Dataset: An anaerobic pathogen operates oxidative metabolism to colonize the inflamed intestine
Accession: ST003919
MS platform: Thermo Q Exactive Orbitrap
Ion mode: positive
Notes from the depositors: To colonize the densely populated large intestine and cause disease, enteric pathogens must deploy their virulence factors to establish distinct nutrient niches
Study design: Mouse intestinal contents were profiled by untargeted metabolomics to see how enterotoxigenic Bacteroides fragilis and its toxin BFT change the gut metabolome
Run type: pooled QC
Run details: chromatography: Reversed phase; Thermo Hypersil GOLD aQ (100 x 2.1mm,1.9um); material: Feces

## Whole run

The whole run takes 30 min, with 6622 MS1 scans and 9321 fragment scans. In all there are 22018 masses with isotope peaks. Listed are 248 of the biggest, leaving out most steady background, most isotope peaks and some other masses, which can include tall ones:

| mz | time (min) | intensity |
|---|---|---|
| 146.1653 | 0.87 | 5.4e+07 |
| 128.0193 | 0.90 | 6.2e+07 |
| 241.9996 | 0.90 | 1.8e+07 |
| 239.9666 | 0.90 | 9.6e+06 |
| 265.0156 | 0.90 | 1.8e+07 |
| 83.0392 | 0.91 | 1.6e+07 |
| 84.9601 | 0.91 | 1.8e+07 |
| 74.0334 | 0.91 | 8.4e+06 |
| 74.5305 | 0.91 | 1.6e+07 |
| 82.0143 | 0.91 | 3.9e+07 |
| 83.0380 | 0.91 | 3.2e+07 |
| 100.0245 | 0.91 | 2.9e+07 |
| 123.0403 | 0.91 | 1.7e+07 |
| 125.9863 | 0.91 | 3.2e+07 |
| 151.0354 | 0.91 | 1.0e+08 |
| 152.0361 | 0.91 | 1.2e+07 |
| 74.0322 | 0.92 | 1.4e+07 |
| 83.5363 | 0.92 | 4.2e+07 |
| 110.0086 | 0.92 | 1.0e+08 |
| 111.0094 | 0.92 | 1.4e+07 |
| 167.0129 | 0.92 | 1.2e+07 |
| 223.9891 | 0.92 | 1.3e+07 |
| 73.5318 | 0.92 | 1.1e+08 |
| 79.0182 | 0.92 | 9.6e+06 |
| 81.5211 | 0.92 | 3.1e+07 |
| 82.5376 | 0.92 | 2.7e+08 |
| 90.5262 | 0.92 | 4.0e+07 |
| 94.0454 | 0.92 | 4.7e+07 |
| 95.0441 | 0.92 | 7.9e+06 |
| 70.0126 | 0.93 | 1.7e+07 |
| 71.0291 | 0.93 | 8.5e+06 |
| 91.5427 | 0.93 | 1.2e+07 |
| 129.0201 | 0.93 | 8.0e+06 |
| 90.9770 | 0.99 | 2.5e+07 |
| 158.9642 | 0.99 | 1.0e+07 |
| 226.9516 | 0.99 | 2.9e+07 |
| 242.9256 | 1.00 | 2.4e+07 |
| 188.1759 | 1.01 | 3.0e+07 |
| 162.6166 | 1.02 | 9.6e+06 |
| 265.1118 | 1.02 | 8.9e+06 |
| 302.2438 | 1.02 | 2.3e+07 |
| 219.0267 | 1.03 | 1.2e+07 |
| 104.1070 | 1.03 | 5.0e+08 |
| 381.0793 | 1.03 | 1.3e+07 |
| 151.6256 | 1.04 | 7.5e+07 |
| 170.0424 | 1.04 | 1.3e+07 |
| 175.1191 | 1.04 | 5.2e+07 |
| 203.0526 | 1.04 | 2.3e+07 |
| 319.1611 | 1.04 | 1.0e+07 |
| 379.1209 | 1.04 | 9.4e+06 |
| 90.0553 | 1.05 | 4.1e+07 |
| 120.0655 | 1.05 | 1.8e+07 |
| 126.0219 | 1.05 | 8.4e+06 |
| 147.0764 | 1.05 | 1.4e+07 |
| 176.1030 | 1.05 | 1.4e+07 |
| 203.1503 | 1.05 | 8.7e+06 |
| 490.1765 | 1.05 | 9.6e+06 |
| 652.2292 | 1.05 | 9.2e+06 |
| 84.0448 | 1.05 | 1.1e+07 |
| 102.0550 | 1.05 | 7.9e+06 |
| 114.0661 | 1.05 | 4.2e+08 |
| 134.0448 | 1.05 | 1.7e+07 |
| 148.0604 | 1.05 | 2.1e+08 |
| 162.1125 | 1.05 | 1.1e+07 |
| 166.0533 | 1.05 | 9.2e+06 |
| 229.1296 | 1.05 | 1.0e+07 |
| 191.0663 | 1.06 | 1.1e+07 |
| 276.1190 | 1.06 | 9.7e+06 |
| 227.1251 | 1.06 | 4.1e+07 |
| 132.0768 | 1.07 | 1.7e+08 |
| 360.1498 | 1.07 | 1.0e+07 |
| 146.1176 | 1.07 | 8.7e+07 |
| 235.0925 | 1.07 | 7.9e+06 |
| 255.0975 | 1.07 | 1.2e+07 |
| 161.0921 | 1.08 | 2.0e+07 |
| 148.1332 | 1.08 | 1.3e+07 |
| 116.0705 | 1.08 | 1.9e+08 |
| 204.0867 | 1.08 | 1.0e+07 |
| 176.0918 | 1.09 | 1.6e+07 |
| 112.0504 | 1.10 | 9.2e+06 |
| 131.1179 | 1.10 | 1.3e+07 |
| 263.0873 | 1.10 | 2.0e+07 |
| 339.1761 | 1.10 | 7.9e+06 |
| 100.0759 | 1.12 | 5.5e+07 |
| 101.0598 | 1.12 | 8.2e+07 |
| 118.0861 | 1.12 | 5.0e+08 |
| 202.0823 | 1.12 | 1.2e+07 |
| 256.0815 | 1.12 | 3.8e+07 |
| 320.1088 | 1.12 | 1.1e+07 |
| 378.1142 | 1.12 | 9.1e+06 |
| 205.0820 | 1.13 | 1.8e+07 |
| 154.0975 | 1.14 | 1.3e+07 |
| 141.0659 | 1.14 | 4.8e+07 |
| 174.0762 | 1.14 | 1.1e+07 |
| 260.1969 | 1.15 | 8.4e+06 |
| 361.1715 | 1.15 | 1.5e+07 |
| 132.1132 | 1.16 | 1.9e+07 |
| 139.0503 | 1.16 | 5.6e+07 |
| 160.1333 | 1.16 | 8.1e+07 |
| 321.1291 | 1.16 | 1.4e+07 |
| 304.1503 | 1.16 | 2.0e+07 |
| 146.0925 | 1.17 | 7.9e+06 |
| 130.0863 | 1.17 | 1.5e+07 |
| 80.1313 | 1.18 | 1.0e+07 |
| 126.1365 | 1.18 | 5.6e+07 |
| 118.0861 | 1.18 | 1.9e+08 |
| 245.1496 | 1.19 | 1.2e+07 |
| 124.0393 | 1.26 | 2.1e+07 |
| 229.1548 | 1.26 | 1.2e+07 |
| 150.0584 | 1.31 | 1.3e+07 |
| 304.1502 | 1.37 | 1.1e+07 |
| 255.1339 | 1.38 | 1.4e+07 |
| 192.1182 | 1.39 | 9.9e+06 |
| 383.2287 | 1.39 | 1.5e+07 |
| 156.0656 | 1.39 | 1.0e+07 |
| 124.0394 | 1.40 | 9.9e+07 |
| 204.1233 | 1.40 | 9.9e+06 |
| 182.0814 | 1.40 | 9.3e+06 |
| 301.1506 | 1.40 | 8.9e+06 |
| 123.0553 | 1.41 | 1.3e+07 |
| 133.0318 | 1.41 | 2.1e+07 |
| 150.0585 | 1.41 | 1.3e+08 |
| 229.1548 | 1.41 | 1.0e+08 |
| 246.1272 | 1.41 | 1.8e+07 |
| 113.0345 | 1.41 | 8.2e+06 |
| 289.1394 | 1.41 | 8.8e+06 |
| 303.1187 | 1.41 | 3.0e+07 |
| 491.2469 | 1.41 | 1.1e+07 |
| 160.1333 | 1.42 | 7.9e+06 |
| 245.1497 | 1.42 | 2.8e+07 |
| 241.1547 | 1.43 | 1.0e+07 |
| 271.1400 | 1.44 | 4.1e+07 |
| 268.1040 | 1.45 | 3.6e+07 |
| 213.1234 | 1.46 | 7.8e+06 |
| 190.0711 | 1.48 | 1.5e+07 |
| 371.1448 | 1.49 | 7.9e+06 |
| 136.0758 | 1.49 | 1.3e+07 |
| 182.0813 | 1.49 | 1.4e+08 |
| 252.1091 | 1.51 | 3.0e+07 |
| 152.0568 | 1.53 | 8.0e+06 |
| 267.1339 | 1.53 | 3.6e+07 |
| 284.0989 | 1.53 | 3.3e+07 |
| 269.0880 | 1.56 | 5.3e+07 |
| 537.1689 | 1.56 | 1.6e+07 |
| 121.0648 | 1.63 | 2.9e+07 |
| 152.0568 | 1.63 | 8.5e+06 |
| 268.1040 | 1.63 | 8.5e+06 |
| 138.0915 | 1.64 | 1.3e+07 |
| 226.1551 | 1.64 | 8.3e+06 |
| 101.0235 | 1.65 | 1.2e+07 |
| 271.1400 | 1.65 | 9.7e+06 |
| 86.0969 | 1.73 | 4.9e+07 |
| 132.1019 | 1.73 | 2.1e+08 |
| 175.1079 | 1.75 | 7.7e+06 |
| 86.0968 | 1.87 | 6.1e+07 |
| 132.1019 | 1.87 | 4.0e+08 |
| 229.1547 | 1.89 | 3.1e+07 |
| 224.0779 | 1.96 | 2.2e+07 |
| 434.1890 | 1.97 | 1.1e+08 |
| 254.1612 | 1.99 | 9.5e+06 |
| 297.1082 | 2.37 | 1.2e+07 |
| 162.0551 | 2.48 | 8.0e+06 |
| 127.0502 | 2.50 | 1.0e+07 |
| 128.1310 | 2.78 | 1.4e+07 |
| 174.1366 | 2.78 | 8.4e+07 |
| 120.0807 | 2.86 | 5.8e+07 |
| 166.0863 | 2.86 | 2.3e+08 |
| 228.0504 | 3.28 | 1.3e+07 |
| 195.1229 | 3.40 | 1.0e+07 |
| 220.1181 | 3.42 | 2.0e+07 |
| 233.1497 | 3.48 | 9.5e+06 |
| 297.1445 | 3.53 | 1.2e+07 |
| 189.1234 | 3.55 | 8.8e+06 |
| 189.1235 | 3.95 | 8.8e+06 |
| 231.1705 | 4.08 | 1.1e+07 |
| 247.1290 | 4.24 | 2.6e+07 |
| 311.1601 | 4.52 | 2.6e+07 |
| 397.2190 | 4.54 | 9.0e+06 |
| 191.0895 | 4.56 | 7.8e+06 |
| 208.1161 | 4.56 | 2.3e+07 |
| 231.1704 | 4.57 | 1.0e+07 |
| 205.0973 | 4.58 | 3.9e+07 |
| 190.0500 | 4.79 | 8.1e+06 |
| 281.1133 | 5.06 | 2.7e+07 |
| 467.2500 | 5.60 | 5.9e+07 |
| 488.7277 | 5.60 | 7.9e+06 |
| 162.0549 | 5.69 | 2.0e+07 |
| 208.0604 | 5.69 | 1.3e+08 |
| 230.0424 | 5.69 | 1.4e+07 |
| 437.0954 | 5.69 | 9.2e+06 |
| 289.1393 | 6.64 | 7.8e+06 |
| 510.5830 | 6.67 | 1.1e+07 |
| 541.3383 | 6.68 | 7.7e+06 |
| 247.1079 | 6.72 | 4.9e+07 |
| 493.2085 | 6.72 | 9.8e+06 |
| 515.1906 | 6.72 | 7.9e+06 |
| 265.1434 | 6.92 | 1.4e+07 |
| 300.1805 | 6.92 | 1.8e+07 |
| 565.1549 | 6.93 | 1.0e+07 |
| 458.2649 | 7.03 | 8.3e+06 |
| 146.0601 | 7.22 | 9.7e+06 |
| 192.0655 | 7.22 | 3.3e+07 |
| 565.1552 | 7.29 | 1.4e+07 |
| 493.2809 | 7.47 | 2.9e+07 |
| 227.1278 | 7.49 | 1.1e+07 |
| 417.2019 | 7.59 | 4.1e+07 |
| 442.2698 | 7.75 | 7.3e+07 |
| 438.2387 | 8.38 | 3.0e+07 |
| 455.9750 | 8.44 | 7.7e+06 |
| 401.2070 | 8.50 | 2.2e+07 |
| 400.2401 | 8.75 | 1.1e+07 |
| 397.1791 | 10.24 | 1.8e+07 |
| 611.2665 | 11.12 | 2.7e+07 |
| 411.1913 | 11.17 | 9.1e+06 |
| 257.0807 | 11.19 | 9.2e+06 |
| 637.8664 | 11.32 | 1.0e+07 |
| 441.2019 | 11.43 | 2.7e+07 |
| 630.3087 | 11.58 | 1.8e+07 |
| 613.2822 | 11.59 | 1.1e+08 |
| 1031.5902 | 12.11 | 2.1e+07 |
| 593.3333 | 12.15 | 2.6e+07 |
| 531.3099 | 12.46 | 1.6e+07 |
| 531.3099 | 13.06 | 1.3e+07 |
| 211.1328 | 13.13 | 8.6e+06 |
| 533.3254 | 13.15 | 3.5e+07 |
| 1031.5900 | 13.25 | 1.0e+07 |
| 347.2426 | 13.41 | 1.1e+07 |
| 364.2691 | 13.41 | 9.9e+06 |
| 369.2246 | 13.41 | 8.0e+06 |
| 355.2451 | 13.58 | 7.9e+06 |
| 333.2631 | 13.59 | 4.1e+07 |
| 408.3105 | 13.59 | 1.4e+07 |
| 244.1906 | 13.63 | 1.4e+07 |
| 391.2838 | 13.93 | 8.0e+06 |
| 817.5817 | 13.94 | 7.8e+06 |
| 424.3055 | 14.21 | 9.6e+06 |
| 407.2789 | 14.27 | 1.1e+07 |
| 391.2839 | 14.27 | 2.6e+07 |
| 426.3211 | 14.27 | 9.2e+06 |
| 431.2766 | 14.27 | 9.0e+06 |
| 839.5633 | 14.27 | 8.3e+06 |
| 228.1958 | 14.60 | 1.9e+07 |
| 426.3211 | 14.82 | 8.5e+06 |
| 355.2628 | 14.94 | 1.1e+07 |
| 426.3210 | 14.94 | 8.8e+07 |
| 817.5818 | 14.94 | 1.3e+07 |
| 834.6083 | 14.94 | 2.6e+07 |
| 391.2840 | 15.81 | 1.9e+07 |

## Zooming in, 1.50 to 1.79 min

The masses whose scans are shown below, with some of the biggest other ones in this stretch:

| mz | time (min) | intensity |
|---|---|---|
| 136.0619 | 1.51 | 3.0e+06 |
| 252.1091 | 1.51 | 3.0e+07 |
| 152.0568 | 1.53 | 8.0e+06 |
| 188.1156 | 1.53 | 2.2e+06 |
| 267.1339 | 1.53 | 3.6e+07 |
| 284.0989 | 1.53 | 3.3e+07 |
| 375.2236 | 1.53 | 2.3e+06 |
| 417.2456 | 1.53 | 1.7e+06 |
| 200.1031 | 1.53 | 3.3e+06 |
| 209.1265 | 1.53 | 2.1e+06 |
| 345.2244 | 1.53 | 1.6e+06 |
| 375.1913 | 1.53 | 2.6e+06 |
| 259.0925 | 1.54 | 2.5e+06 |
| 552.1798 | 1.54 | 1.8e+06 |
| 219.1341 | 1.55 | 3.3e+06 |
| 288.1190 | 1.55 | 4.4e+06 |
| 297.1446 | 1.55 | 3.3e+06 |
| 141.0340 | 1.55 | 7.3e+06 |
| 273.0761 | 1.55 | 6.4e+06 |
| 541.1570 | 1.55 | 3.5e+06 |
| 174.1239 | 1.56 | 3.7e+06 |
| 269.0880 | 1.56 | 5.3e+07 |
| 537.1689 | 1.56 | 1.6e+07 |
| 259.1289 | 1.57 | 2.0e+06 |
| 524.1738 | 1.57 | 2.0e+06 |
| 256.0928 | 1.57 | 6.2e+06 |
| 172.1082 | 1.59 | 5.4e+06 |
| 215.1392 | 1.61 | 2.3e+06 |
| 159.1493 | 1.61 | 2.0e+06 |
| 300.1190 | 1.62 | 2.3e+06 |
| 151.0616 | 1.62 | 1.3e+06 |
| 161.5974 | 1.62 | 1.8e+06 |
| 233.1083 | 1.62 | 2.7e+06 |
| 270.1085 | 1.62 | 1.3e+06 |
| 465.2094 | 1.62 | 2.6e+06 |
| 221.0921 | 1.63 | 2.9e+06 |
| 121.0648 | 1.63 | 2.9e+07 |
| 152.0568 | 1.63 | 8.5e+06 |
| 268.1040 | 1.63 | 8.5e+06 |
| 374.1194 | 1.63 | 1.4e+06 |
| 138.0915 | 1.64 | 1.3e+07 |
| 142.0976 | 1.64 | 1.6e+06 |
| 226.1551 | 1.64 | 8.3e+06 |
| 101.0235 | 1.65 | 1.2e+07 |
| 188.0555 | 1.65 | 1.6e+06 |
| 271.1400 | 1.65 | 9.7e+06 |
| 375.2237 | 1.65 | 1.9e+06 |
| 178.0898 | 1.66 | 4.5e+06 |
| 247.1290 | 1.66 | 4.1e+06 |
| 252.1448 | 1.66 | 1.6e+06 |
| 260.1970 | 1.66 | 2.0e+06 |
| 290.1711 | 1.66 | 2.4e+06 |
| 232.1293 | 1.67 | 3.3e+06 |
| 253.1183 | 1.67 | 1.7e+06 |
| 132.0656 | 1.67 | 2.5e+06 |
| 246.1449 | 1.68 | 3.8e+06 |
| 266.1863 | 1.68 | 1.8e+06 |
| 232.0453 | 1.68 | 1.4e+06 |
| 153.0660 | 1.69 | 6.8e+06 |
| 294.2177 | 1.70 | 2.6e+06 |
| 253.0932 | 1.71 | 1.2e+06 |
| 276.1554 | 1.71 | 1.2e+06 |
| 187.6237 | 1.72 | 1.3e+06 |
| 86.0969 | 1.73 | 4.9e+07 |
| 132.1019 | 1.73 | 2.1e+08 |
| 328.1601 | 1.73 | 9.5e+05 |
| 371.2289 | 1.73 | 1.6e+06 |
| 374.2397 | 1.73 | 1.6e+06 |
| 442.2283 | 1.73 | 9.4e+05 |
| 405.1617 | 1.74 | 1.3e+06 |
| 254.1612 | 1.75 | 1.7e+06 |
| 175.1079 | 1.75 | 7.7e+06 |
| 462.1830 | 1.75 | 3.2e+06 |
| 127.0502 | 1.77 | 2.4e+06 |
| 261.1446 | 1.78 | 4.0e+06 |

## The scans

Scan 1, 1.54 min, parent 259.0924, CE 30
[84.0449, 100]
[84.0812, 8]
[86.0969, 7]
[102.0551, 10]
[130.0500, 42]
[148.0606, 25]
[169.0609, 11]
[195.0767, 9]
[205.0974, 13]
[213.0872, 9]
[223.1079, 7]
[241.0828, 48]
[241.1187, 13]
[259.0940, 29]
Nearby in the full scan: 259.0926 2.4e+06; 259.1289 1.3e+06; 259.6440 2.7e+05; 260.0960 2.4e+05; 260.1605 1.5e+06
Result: Tentatively Glu-glu, NC(CCC(=O)O)C(=O)NC(CCC(=O)O)C(=O)O or a related isomer (C10H16N2O7, [M+H-H2O]+). Class: Carboxylic acids and derivatives.
Fragment ions:
84.0449 C4H6NO+
84.0812 C5H10N+
86.0969 C5H12N+
102.0551 C4H8NO2+
130.0500 C5H8NO3+
148.0606 C5H10NO4+
169.0609 C7H9N2O3+ loss of C3H6O3
195.0767 C9H11N2O3+ loss of CH2O2 + H2O
213.0872 C9H13N2O4+ loss of CH2O2
241.0828 C10H13N2O5+ loss of H2O
259.0940 C10H15N2O6+ precursor

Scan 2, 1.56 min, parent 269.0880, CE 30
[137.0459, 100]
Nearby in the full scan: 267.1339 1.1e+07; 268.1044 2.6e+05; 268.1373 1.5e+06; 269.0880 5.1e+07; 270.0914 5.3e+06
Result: Composition C10H13N4O5+; not identified further. A better scan would help confirm this.
Ranked candidates for C10H12N4O5 [M+H]+:
Inosine, O=c1nc[nH]c2c1ncn2C1OC(CO)C(O)C1O 0.14
Allopurinol riboside, OCC1OC(n2ncc3c(O)ncnc32)C(O)C1O 0.07
none of these 0.79
Fragment ions:
137.0459 C5H5N4O+

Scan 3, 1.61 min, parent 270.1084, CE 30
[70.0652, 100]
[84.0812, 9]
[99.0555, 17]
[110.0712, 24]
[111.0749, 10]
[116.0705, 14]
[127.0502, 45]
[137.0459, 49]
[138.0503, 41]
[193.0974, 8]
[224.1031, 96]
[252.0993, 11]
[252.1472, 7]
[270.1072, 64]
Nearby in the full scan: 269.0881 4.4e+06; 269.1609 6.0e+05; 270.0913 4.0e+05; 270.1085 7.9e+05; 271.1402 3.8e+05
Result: Ion C11H16N3O5+, likely [M+H]+ of C11H15N3O5; structure open. Class: Carboxylic acids and derivatives.
Fragment ions:
70.0652 C4H8N+
84.0812 C5H10N+
99.0555 C4H7N2O+
110.0712 C5H8N3+
116.0705 C5H10NO2+
127.0502 C5H7N2O2+
193.0974 C10H13N2O2+ loss of CH3NO3
224.1031 C10H14N3O3+ loss of CH2O2
270.1072 C11H16N3O5+ precursor

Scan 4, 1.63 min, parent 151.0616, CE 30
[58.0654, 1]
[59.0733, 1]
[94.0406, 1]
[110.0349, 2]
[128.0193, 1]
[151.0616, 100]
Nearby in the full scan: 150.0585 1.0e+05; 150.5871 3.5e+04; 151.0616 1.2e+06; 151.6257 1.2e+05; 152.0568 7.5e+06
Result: Best ion formula, uncertain: C6H7N4O+.

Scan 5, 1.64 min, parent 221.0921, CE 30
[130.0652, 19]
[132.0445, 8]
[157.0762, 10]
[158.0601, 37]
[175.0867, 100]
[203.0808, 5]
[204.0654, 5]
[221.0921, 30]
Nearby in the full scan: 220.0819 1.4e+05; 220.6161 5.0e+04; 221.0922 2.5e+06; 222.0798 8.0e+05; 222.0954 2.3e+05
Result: Ion C11H13N2O3+, likely [M+H]+ of C11H12N2O3; structure open. Class: Indoles and derivatives.
Ranked candidates for C11H12N2O3 [M+H]+:
Oxindolylalanine, NC(CC1C(=O)Nc2ccccc21)C(=O)O 0.38
O=C(O)C1CC2c3ccccc3NOC2N1 0.04
2-(3-amino-2-oxo-3,4-dihydro-1H-quinolin-4-yl)acetic acid, NC1C(=O)Nc2ccccc2C1CC(=O)O 0.04
O=C(O)C1CC2(O)c3ccccc3NC2N1 0.03
none of these 0.51
Fragment ions:
130.0652 C9H8N+ loss of C2H5NO3
132.0445 C8H6NO+ loss of C3H7NO2
157.0762 C10H9N2+ loss of CH2O2 + H2O
158.0601 C10H8NO+ loss of CH5NO2
175.0867 C10H11N2O+ loss of CH2O2
203.0808 C11H11N2O2+ loss of H2O
204.0654 C11H10NO3+ loss of NH3
221.0921 C11H13N2O3+ precursor

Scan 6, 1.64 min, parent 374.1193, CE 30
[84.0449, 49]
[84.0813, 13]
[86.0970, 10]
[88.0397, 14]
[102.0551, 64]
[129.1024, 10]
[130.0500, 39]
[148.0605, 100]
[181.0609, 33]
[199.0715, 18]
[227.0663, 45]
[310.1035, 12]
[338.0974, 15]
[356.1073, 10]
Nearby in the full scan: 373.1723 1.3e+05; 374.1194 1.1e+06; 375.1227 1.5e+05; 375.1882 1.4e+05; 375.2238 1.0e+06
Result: Ion C14H20N3O9+, likely [M+H]+ of C14H19N3O9; structure open.
Ranked candidates:
O=C(O)CCC(NC(=O)C(CC(=O)O)NC(=O)C1CCC(=O)N1)C(=O)O as [M+H]+ (in silico) 0.13
Glu-Asp-Glu, NC(CCC(=O)O)C(=O)NC(CC(=O)O)C(=O)NC(CCC(=O)O)C(=O)O as [M+H-H2O]+ 0.07
none of these 0.80
Fragment ions:
84.0449 C4H6NO+
84.0813 C5H10N+
86.0970 C5H12N+
88.0397 C3H6NO2+
102.0551 C4H8NO2+
129.1024 C6H13N2O+
130.0500 C5H8NO3+
148.0605 C5H10NO4+
181.0609 C8H9N2O3+
199.0715 C8H11N2O4+
227.0663 C9H11N2O5+
310.1035 C13H16N3O6+ loss of CH2O2 + H2O
338.0974 C14H16N3O7+ loss of 2 H2O

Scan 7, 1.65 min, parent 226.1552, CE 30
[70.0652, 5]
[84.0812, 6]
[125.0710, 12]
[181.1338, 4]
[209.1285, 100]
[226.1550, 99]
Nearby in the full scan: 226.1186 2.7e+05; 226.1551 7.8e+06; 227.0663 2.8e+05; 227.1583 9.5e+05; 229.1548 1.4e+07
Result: Ion C11H20N3O2+, likely [M+H]+ of C11H19N3O2; structure open. Class: Carboxylic acids and derivatives.
Fragment ions:
70.0652 C4H8N+
84.0812 C5H10N+
125.0710 C6H9N2O+
181.1338 C10H17N2O+ loss of CH3NO
209.1285 C11H17N2O2+ loss of NH3
226.1550 C11H20N3O2+ precursor

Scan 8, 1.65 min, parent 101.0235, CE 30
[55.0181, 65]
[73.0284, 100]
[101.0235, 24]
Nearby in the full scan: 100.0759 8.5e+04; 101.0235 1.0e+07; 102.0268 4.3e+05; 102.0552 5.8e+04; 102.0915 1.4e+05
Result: Composition C4H5O3+; not identified further.
Fragment ions:
55.0181 C3H3O+ loss of CH2O2
73.0284 C3H5O2+ loss of CO
101.0235 C4H5O3+ precursor

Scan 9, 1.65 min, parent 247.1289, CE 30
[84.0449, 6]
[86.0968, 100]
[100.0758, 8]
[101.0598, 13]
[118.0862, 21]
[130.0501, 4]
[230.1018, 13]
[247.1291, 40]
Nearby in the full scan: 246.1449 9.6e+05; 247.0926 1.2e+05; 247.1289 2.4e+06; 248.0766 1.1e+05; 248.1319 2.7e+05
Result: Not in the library, but it fragments like gamma-Glutamylleucine (CC(C)CC(NC(=O)CCC(N)C(=O)O)C(=O)O) offset by -14.0157 = -CH2. 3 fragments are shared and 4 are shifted. Formula C10H18N2O5, [M+H]+. Most simply one CH2 fewer (demethylated form or lower homolog), position undetermined. Treat the relationship as a lead only.
Fragment ions:
84.0449 C4H6NO+
86.0968 C5H12N+
118.0862 C5H12NO2+
130.0501 C5H8NO3+
230.1018 C10H16NO5+ loss of NH3
247.1291 C10H19N2O5+ precursor

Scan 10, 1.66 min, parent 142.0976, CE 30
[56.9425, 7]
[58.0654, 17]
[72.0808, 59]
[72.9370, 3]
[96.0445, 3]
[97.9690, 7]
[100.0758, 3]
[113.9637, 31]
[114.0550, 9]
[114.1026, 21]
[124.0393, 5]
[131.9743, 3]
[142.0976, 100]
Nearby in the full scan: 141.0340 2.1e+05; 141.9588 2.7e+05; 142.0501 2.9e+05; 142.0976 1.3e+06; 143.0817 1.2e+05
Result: Composition C6H12N3O+; not identified further.
Ranked candidates for C6H11N3O [M+H]+:
2-imino-1,5,5-trimethylimidazolidin-4-one, CN1C(=N)NC(=O)C1(C)C 0.31
none of these 0.69
Fragment ions:
58.0654 C3H8N+ loss of C3H4N2O
72.0808 C4H10N+ loss of C2H2N2O
96.0445 C5H6NO+ loss of CH6N2
100.0758 C5H10NO+ loss of CH2N2
114.1026 C5H12N3+ loss of CO
142.0976 C6H12N3O+ precursor

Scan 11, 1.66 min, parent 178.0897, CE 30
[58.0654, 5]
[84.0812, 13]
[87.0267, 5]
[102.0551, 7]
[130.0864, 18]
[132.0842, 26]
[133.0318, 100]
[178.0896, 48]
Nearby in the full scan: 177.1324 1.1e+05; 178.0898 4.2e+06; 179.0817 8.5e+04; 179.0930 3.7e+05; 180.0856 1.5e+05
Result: Ion C7H16NO2S+, likely [M+H]+ of C7H15NO2S; structure open. Class: Carboxylic acids and derivatives.
Ranked candidates for C7H15NO2S [M+H]+:
2-(dimethylamino)-4-methylsulfanylbutanoic acid, CSCCC(C(=O)O)N(C)C 0.35
2-(ethylamino)-4-methylsulfanylbutanoic acid, CCNC(CCSC)C(=O)O 0.06
none of these 0.59
Fragment ions:
58.0654 C3H8N+
84.0812 C5H10N+ loss of C2H6O2S
87.0267 C4H7S+ loss of C3H9NO2
102.0551 C4H8NO2+ loss of C3H8S
130.0864 C6H12NO2+ loss of CH4S
132.0842 C6H14NS+ loss of CH2O2
133.0318 C5H9O2S+ loss of C2H7N
178.0896 C7H16NO2S+ precursor

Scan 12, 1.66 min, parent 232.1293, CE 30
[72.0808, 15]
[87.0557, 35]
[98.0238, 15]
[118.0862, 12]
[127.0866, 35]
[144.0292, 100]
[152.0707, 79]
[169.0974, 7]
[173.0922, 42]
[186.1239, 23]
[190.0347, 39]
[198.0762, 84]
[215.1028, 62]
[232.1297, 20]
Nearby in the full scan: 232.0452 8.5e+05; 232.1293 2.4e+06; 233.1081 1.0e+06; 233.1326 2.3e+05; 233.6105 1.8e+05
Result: Ion C9H18N3O4+, likely [M+H]+ of C9H17N3O4; structure open. Class: Carboxylic acids and derivatives.
Ranked candidates for C9H17N3O4 [M+H]+:
Asn-Val, CC(C)C(NC(=O)C(N)CC(N)=O)C(=O)O 0.49
none of these 0.51
Fragment ions:
72.0808 C4H10N+
87.0557 C3H7N2O+
98.0238 C4H4NO2+
118.0862 C5H12NO2+
127.0866 C6H11N2O+
144.0292 C5H6NO4+ loss of C4H12N2
152.0707 C8H10NO2+
169.0974 C8H13N2O2+ loss of CH5NO2
173.0922 C7H13N2O3+ loss of C2H5NO
186.1239 C8H16N3O2+ loss of CH2O2
215.1028 C9H15N2O4+ loss of NH3
232.1297 C9H18N3O4+ precursor

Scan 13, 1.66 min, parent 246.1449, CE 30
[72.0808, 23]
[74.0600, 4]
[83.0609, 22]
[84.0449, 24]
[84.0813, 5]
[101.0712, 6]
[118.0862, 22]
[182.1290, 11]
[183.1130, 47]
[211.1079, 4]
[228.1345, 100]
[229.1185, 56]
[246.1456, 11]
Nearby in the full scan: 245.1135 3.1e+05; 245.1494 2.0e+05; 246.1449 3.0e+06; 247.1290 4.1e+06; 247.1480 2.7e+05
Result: Ion C10H20N3O4+, likely [M+H]+ of C10H19N3O4; structure open. Class: Carboxylic acids and derivatives.
Ranked candidates for C10H19N3O4 [M+H]+:
Glutaminyl-Valine, CC(C)C(NC(=O)C(N)CCC(N)=O)C(=O)O 0.45
none of these 0.55
Fragment ions:
72.0808 C4H10N+
74.0600 C3H8NO+
83.0609 C4H7N2+
84.0449 C4H6NO+
84.0813 C5H10N+
101.0712 C4H9N2O+
118.0862 C5H12NO2+
182.1290 C9H16N3O+ loss of CH2O2 + H2O
183.1130 C9H15N2O2+ loss of CH5NO2
211.1079 C10H15N2O3+ loss of H2O + NH3
228.1345 C10H18N3O3+ loss of H2O
229.1185 C10H17N2O4+ loss of NH3
246.1456 C10H20N3O4+ precursor

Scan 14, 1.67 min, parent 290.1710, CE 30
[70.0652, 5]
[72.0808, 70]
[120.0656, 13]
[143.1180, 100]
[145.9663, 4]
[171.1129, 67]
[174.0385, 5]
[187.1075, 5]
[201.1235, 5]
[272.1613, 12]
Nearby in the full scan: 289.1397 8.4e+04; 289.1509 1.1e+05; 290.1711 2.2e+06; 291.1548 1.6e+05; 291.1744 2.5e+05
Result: Tentatively Val-Ala-Thr, CC(NC(=O)C(N)C(C)C)C(=O)NC(C(=O)O)C(C)O or a related isomer (C12H23N3O5, [M+H]+).
Fragment ions:
70.0652 C4H8N+
72.0808 C4H10N+
120.0656 C4H10NO3+
143.1180 C7H15N2O+
171.1129 C8H15N2O2+
187.1075 C8H15N2O3+
201.1235 C9H17N2O3+ loss of C3H7NO2
272.1613 C12H22N3O4+ loss of H2O

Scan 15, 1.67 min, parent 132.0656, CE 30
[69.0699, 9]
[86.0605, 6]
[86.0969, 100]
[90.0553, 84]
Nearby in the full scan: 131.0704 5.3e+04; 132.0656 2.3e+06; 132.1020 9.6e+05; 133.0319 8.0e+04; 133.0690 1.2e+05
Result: Ion C5H10NO3+, likely [M+H]+ of C5H9NO3; structure open. Some main peaks are unassigned, so the spectrum may be mixed.

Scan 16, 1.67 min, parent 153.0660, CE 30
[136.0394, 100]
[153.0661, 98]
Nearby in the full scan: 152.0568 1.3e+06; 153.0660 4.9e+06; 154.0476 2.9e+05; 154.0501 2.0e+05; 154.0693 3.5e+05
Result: Composition C7H9N2O2+; not identified further. May be an in-source fragment.
Fragment ions:
136.0394 C7H6NO2+ loss of NH3
153.0661 C7H9N2O2+ precursor

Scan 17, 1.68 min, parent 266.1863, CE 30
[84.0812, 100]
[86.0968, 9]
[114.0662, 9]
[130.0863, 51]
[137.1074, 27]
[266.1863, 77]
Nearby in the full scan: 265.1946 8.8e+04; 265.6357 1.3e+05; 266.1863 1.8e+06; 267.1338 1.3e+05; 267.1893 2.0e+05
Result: Composition C14H24N3O2+; not identified further. Class: Carboxylic acids and derivatives.
Fragment ions:
84.0812 C5H10N+
86.0968 C5H12N+
114.0662 C4H8N3O+
130.0863 C6H12NO2+
137.1074 C8H13N2+
266.1863 C14H24N3O2+ precursor

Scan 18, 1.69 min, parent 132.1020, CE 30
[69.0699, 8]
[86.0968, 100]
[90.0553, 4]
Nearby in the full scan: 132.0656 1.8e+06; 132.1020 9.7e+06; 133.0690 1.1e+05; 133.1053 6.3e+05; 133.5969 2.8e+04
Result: Tentatively Leucine, CC(C)CC(N)C(=O)O or a related isomer (C6H13NO2, [M+H]+). Class: Carboxylic acids and derivatives.
Ranked candidates for C6H13NO2 [M+H]+:
Leucine, CC(C)CC(N)C(=O)O 0.27
Isoleucine, CCC(C)C(N)C(=O)O 0.10
none of these 0.63
Fragment ions:
69.0699 C5H9+ loss of CH5NO2
86.0968 C5H12N+ loss of CH2O2
90.0553 C3H8NO2+ loss of C3H6

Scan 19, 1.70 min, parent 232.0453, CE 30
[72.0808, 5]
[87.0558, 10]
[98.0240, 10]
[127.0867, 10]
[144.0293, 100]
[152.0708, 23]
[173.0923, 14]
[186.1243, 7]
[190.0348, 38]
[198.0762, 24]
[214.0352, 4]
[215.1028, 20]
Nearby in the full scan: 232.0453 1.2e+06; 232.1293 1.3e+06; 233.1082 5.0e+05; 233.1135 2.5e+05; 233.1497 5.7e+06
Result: Ion C8H10NO7+, likely [M+H]+ of C8H9NO7; structure open. Class: Carboxylic acids and derivatives. The spectrum may be mixed.
Fragment ions:
98.0240 C4H4NO2+
144.0293 C5H6NO4+ loss of C3H4O3
190.0348 C6H8NO6+ loss of C2H2O
214.0352 C8H8NO6+ loss of H2O

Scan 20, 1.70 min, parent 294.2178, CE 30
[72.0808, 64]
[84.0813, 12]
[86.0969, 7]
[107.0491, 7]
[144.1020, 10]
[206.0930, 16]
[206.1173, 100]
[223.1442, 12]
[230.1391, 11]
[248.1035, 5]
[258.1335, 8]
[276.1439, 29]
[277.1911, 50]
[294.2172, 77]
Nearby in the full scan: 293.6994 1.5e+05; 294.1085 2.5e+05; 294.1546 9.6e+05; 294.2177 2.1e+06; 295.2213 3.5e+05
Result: Ion C16H28N3O2+, likely [M+H]+ of C16H27N3O2; structure open.
Ranked candidates for C16H27N3O2 [M+H]+:
NCCCCNCCCNC(=O)CCc1ccc(O)cc1 (in silico) 0.09
NCCCNCCCCNC(=O)CCc1ccc(O)cc1 (in silico) 0.03
none of these 0.88
Fragment ions:
72.0808 C4H10N+
84.0813 C5H10N+
86.0969 C5H12N+
107.0491 C7H7O+
144.1020 C7H14NO2+
206.1173 C12H16NO2+ loss of C4H12N2
223.1442 C12H19N2O2+ loss of C4H9N
277.1911 C16H25N2O2+ loss of NH3
294.2172 C16H28N3O2+ precursor

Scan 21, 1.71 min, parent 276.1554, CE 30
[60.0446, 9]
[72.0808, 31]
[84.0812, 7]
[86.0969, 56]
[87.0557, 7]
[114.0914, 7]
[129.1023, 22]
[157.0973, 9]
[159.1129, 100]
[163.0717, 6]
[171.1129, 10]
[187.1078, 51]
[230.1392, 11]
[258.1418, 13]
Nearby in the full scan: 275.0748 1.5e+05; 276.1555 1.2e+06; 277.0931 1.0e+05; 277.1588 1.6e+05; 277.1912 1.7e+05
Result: Ion C11H22N3O5+, likely [M+H]+ of C11H21N3O5; structure open.
Fragment ions:
60.0446 C2H6NO+
72.0808 C4H10N+
84.0812 C5H10N+
86.0969 C5H12N+
87.0557 C3H7N2O+
114.0914 C6H12NO+
129.1023 C6H13N2O+
157.0973 C7H13N2O2+
159.1129 C7H15N2O2+
163.0717 C5H11N2O4+
171.1129 C8H15N2O2+
187.1078 C8H15N2O3+ loss of C3H7NO2

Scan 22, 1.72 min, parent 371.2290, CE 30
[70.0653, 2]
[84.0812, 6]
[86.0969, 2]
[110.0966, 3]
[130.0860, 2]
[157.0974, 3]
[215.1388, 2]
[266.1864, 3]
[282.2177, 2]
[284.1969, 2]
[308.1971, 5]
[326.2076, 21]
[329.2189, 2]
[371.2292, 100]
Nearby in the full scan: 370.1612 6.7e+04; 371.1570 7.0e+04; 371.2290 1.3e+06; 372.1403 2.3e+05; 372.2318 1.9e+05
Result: Ion C17H31N4O5+, likely [M+H]+ of C17H30N4O5; structure open. Class: Carboxylic acids and derivatives.
Fragment ions:
70.0653 C4H8N+
84.0812 C5H10N+
86.0969 C5H12N+
110.0966 C7H12N+
130.0860 C6H12NO2+
157.0974 C7H13N2O2+
215.1388 C10H19N2O3+
266.1864 C14H24N3O2+
282.2177 C15H28N3O2+ loss of C2H3NO3
284.1969 C14H26N3O3+ loss of C3H5NO2
308.1971 C16H26N3O3+ loss of CH5NO2
326.2076 C16H28N3O4+ loss of CH3NO
329.2189 C15H29N4O4+ loss of C2H2O
371.2292 C17H31N4O5+ precursor

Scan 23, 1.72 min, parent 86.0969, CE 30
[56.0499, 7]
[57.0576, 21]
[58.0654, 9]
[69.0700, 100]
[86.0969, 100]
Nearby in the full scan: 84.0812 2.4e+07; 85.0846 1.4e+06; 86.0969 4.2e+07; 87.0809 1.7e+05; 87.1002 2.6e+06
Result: Appears at about the same time as scan 18, whose fragments include this mass, so it may be a piece formed before the scan. Going by this scan only: Ion C5H12N+, likely [M+H]+ of C5H11N; structure open.
Fragment ions:
56.0499 C3H6N+ loss of C2H6
58.0654 C3H8N+ loss of C2H4
69.0700 C5H9+ loss of NH3
86.0969 C5H12N+ precursor

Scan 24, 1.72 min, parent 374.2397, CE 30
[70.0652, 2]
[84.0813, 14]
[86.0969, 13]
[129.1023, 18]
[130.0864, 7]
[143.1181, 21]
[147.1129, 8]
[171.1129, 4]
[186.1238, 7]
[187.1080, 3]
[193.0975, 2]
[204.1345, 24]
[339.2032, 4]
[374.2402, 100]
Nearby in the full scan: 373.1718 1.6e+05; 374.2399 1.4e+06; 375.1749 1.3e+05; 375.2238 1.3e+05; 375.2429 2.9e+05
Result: Ion C16H32N5O5+, likely [M+H]+ of C16H31N5O5; structure open. Class: Polypeptides.
Ranked candidates for C16H31N5O5 [M+H]+:
CC(C)CC(NC(=O)CN)C(=O)NCC(=O)NC(CCCCN)C(=O)O (in silico) 0.19
none of these 0.81
Fragment ions:
70.0652 C4H8N+
84.0813 C5H10N+
86.0969 C5H12N+
129.1023 C6H13N2O+
130.0864 C6H12NO2+
143.1181 C7H15N2O+
147.1129 C6H15N2O2+
171.1129 C8H15N2O2+
186.1238 C8H16N3O2+
187.1080 C8H15N2O3+
193.0975 C10H13N2O2+
204.1345 C8H18N3O3+
339.2032 C16H27N4O4+ loss of H2O + NH3
374.2402 C16H32N5O5+ precursor

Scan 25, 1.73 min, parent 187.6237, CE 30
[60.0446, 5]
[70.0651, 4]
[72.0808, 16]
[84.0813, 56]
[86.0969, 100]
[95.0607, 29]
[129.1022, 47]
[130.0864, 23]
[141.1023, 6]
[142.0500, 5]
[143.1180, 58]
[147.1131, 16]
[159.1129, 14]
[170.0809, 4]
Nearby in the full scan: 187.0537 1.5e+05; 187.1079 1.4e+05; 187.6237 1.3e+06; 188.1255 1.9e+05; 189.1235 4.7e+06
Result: No confident formula. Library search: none.

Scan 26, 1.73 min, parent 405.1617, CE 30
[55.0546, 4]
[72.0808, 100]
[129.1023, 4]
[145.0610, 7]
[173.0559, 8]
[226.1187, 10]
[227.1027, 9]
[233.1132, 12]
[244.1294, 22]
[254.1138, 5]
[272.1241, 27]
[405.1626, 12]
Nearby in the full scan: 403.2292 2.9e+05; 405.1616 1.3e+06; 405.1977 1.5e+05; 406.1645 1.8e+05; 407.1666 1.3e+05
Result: Ion C15H25N4O9+, likely [M+H]+ of C15H24N4O9; structure open.
Fragment ions:
55.0546 C4H7+
72.0808 C4H10N+
129.1023 C6H13N2O+
145.0610 C5H9N2O3+
173.0559 C6H9N2O4+
226.1187 C10H16N3O3+
227.1027 C10H15N2O4+
233.1132 C9H17N2O5+
244.1294 C10H18N3O4+
254.1138 C11H16N3O4+
272.1241 C11H18N3O5+
405.1626 C15H25N4O9+ precursor

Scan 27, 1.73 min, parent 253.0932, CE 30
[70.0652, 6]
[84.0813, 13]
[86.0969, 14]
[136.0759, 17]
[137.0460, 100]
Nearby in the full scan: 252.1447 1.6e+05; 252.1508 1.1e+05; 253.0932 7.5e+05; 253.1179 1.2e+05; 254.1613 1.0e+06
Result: Tentatively Deoxyinosine, O=c1[nH]cnc2c1ncn2C1CC(O)C(CO)O1 or a related isomer (C10H12N4O4, [M+H]+). Class: Purine nucleosides.
Ranked candidates for C10H12N4O4 [M+H]+:
Deoxyinosine, O=c1[nH]cnc2c1ncn2C1CC(O)C(CO)O1 0.25
none of these 0.75
Fragment ions:
70.0652 C4H8N+
84.0813 C5H10N+
136.0759 C8H10NO+
137.0460 C5H5N4O+

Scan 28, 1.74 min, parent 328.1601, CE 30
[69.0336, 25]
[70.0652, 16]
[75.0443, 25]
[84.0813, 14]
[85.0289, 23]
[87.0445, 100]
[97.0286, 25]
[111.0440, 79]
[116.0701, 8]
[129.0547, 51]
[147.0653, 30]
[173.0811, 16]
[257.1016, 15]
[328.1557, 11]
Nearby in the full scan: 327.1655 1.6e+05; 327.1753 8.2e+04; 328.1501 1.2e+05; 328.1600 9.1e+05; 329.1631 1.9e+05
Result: Composition C12H26NO9+; not identified further.
Fragment ions:
69.0336 C4H5O+
75.0443 C3H7O2+
85.0289 C4H5O2+
87.0445 C4H7O2+
97.0286 C5H5O2+
111.0440 C6H7O2+
129.0547 C6H9O3+
147.0653 C6H11O4+
173.0811 C8H13O4+
257.1016 C12H17O6+

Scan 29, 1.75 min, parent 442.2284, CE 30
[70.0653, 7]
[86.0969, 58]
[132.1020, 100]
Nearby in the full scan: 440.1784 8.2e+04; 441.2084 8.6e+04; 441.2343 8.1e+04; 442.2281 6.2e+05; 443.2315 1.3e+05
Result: Precursor ion composition C18H36NO11+; no structure assigned.

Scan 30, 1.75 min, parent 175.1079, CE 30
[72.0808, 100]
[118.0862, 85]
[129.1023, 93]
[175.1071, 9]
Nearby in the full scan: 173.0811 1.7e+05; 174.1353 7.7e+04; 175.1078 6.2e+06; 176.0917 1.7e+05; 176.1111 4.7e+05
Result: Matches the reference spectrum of Gly-Val. Formula C7H14N2O3, ion [M+H]+, structure C(C)(C)C(N=C(O)CN)C(=O)O. The isomer CC(CC(N)=O)NC(C)C(=O)O fits about as well. Class: Carboxylic acids and derivatives.
Fragment ions:
72.0808 C4H10N+
118.0862 C5H12NO2+ loss of C2H3NO
129.1023 C6H13N2O+ loss of CH2O2
175.1071 C7H15N2O3+ precursor

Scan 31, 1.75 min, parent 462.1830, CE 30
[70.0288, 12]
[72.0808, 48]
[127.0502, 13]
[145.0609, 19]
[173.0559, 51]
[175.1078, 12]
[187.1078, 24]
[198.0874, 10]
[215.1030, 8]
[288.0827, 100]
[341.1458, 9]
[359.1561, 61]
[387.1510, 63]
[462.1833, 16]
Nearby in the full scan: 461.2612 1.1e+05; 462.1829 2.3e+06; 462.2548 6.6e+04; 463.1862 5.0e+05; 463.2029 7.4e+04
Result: Ion C17H28N5O10+, likely [M+H]+ of C17H27N5O10; structure open.
Fragment ions:
70.0288 C3H4NO+
72.0808 C4H10N+
127.0502 C5H7N2O2+
145.0609 C5H9N2O3+
173.0559 C6H9N2O4+
175.1078 C7H15N2O3+
187.1078 C8H15N2O3+
198.0874 C8H12N3O3+
215.1030 C9H15N2O4+
288.0827 C10H14N3O7+
341.1458 C14H21N4O6+
359.1561 C14H23N4O7+
387.1510 C15H23N4O8+ loss of C2H5NO2
462.1833 C17H28N5O10+ precursor

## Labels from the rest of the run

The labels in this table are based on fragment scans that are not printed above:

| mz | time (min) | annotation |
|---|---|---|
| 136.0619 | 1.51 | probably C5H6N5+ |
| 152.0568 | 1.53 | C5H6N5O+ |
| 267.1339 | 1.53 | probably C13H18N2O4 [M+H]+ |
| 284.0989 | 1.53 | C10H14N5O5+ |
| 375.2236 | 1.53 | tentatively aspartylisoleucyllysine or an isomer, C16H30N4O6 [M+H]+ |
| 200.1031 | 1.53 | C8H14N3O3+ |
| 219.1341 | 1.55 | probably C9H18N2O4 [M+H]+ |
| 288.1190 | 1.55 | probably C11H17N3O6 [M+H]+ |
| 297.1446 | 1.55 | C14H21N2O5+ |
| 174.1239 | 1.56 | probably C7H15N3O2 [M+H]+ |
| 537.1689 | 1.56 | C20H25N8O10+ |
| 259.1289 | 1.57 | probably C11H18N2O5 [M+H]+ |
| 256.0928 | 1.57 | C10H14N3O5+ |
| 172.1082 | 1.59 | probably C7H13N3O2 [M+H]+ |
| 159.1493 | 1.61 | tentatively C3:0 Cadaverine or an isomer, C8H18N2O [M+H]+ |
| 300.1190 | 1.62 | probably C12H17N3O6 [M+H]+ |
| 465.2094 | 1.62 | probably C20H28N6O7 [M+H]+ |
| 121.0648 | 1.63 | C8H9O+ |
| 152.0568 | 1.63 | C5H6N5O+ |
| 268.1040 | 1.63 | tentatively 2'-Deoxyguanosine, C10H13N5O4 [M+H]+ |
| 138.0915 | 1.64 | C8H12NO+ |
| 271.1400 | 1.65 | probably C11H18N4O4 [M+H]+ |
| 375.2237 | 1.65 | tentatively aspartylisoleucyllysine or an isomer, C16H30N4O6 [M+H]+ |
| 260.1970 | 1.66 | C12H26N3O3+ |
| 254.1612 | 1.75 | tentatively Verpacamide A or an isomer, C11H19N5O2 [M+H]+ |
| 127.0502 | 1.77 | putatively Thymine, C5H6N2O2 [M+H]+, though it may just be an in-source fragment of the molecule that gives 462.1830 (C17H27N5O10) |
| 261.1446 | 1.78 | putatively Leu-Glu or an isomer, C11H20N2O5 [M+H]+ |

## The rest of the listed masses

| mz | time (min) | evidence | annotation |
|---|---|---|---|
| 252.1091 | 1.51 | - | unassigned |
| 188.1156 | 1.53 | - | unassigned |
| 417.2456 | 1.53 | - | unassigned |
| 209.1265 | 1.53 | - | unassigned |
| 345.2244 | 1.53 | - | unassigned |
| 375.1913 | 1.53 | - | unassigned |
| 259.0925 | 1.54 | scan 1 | tentatively Glu-glu or an isomer, C10H16N2O7 [M+H-H2O]+ |
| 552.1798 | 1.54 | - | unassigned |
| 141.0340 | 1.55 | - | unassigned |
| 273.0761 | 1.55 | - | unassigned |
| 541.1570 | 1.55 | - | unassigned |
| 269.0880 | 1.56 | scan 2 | probably C10H13N4O5+ |
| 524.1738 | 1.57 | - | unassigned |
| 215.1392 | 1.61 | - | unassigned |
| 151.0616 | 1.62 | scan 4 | tentatively C6H7N4O+ |
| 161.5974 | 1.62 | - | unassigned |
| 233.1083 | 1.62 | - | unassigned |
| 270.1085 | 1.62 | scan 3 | probably C11H15N3O5 [M+H]+ |
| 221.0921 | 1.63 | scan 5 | probably C11H12N2O3 [M+H]+ |
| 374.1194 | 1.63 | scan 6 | probably C14H19N3O9 [M+H]+ |
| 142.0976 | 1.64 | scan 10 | C6H12N3O+ |
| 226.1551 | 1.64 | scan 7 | probably C11H19N3O2 [M+H]+ |
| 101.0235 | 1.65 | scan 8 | C4H5O3+ |
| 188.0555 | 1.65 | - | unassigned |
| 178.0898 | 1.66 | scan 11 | probably C7H15NO2S [M+H]+ |
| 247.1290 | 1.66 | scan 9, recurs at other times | probably C10H18N2O5 [M+H]+ (perhaps background, or a peak's tail) |
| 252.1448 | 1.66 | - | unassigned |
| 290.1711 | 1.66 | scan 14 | tentatively Val-Ala-Thr or an isomer, C12H23N3O5 [M+H]+ |
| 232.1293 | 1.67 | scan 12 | probably C9H17N3O4 [M+H]+ |
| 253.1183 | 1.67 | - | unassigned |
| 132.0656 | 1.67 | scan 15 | probably C5H9NO3 [M+H]+ (the spectrum may be mixed) |
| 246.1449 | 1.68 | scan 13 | probably C10H19N3O4 [M+H]+ |
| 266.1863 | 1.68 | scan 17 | C14H24N3O2+ |
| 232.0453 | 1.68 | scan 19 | probably C8H9NO7 [M+H]+ (the spectrum may be mixed) |
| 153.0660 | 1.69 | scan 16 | C7H9N2O2+ |
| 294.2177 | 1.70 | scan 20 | probably C16H27N3O2 [M+H]+ |
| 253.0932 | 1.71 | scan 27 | tentatively Deoxyinosine or an isomer, C10H12N4O4 [M+H]+ |
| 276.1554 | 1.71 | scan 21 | probably C11H21N3O5 [M+H]+ |
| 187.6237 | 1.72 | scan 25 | unassigned |
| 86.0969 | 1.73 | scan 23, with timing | C5H12N+, probably an in-source fragment of the molecule that gives 132.1019 (tentatively Leucine or an isomer) |
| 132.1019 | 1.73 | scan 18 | tentatively Leucine or an isomer, C6H13NO2 [M+H]+ |
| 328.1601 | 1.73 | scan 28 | C12H26NO9+ |
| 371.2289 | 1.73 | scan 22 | probably C17H30N4O5 [M+H]+ |
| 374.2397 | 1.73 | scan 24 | probably C16H31N5O5 [M+H]+ |
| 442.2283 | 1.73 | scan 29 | C18H36NO11+ |
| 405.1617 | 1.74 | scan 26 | probably C15H24N4O9 [M+H]+ |
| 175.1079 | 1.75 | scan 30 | putatively Gly-Val or an isomer, C7H14N2O3 [M+H]+ |
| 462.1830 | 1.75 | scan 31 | probably C17H27N5O10 [M+H]+ |

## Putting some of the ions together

- At 1.73 min, 2 masses probably come from one molecule, tentatively Leucine or an isomer (C6H13NO2): 132.1019 [M+H]+ and 86.0969 fragment.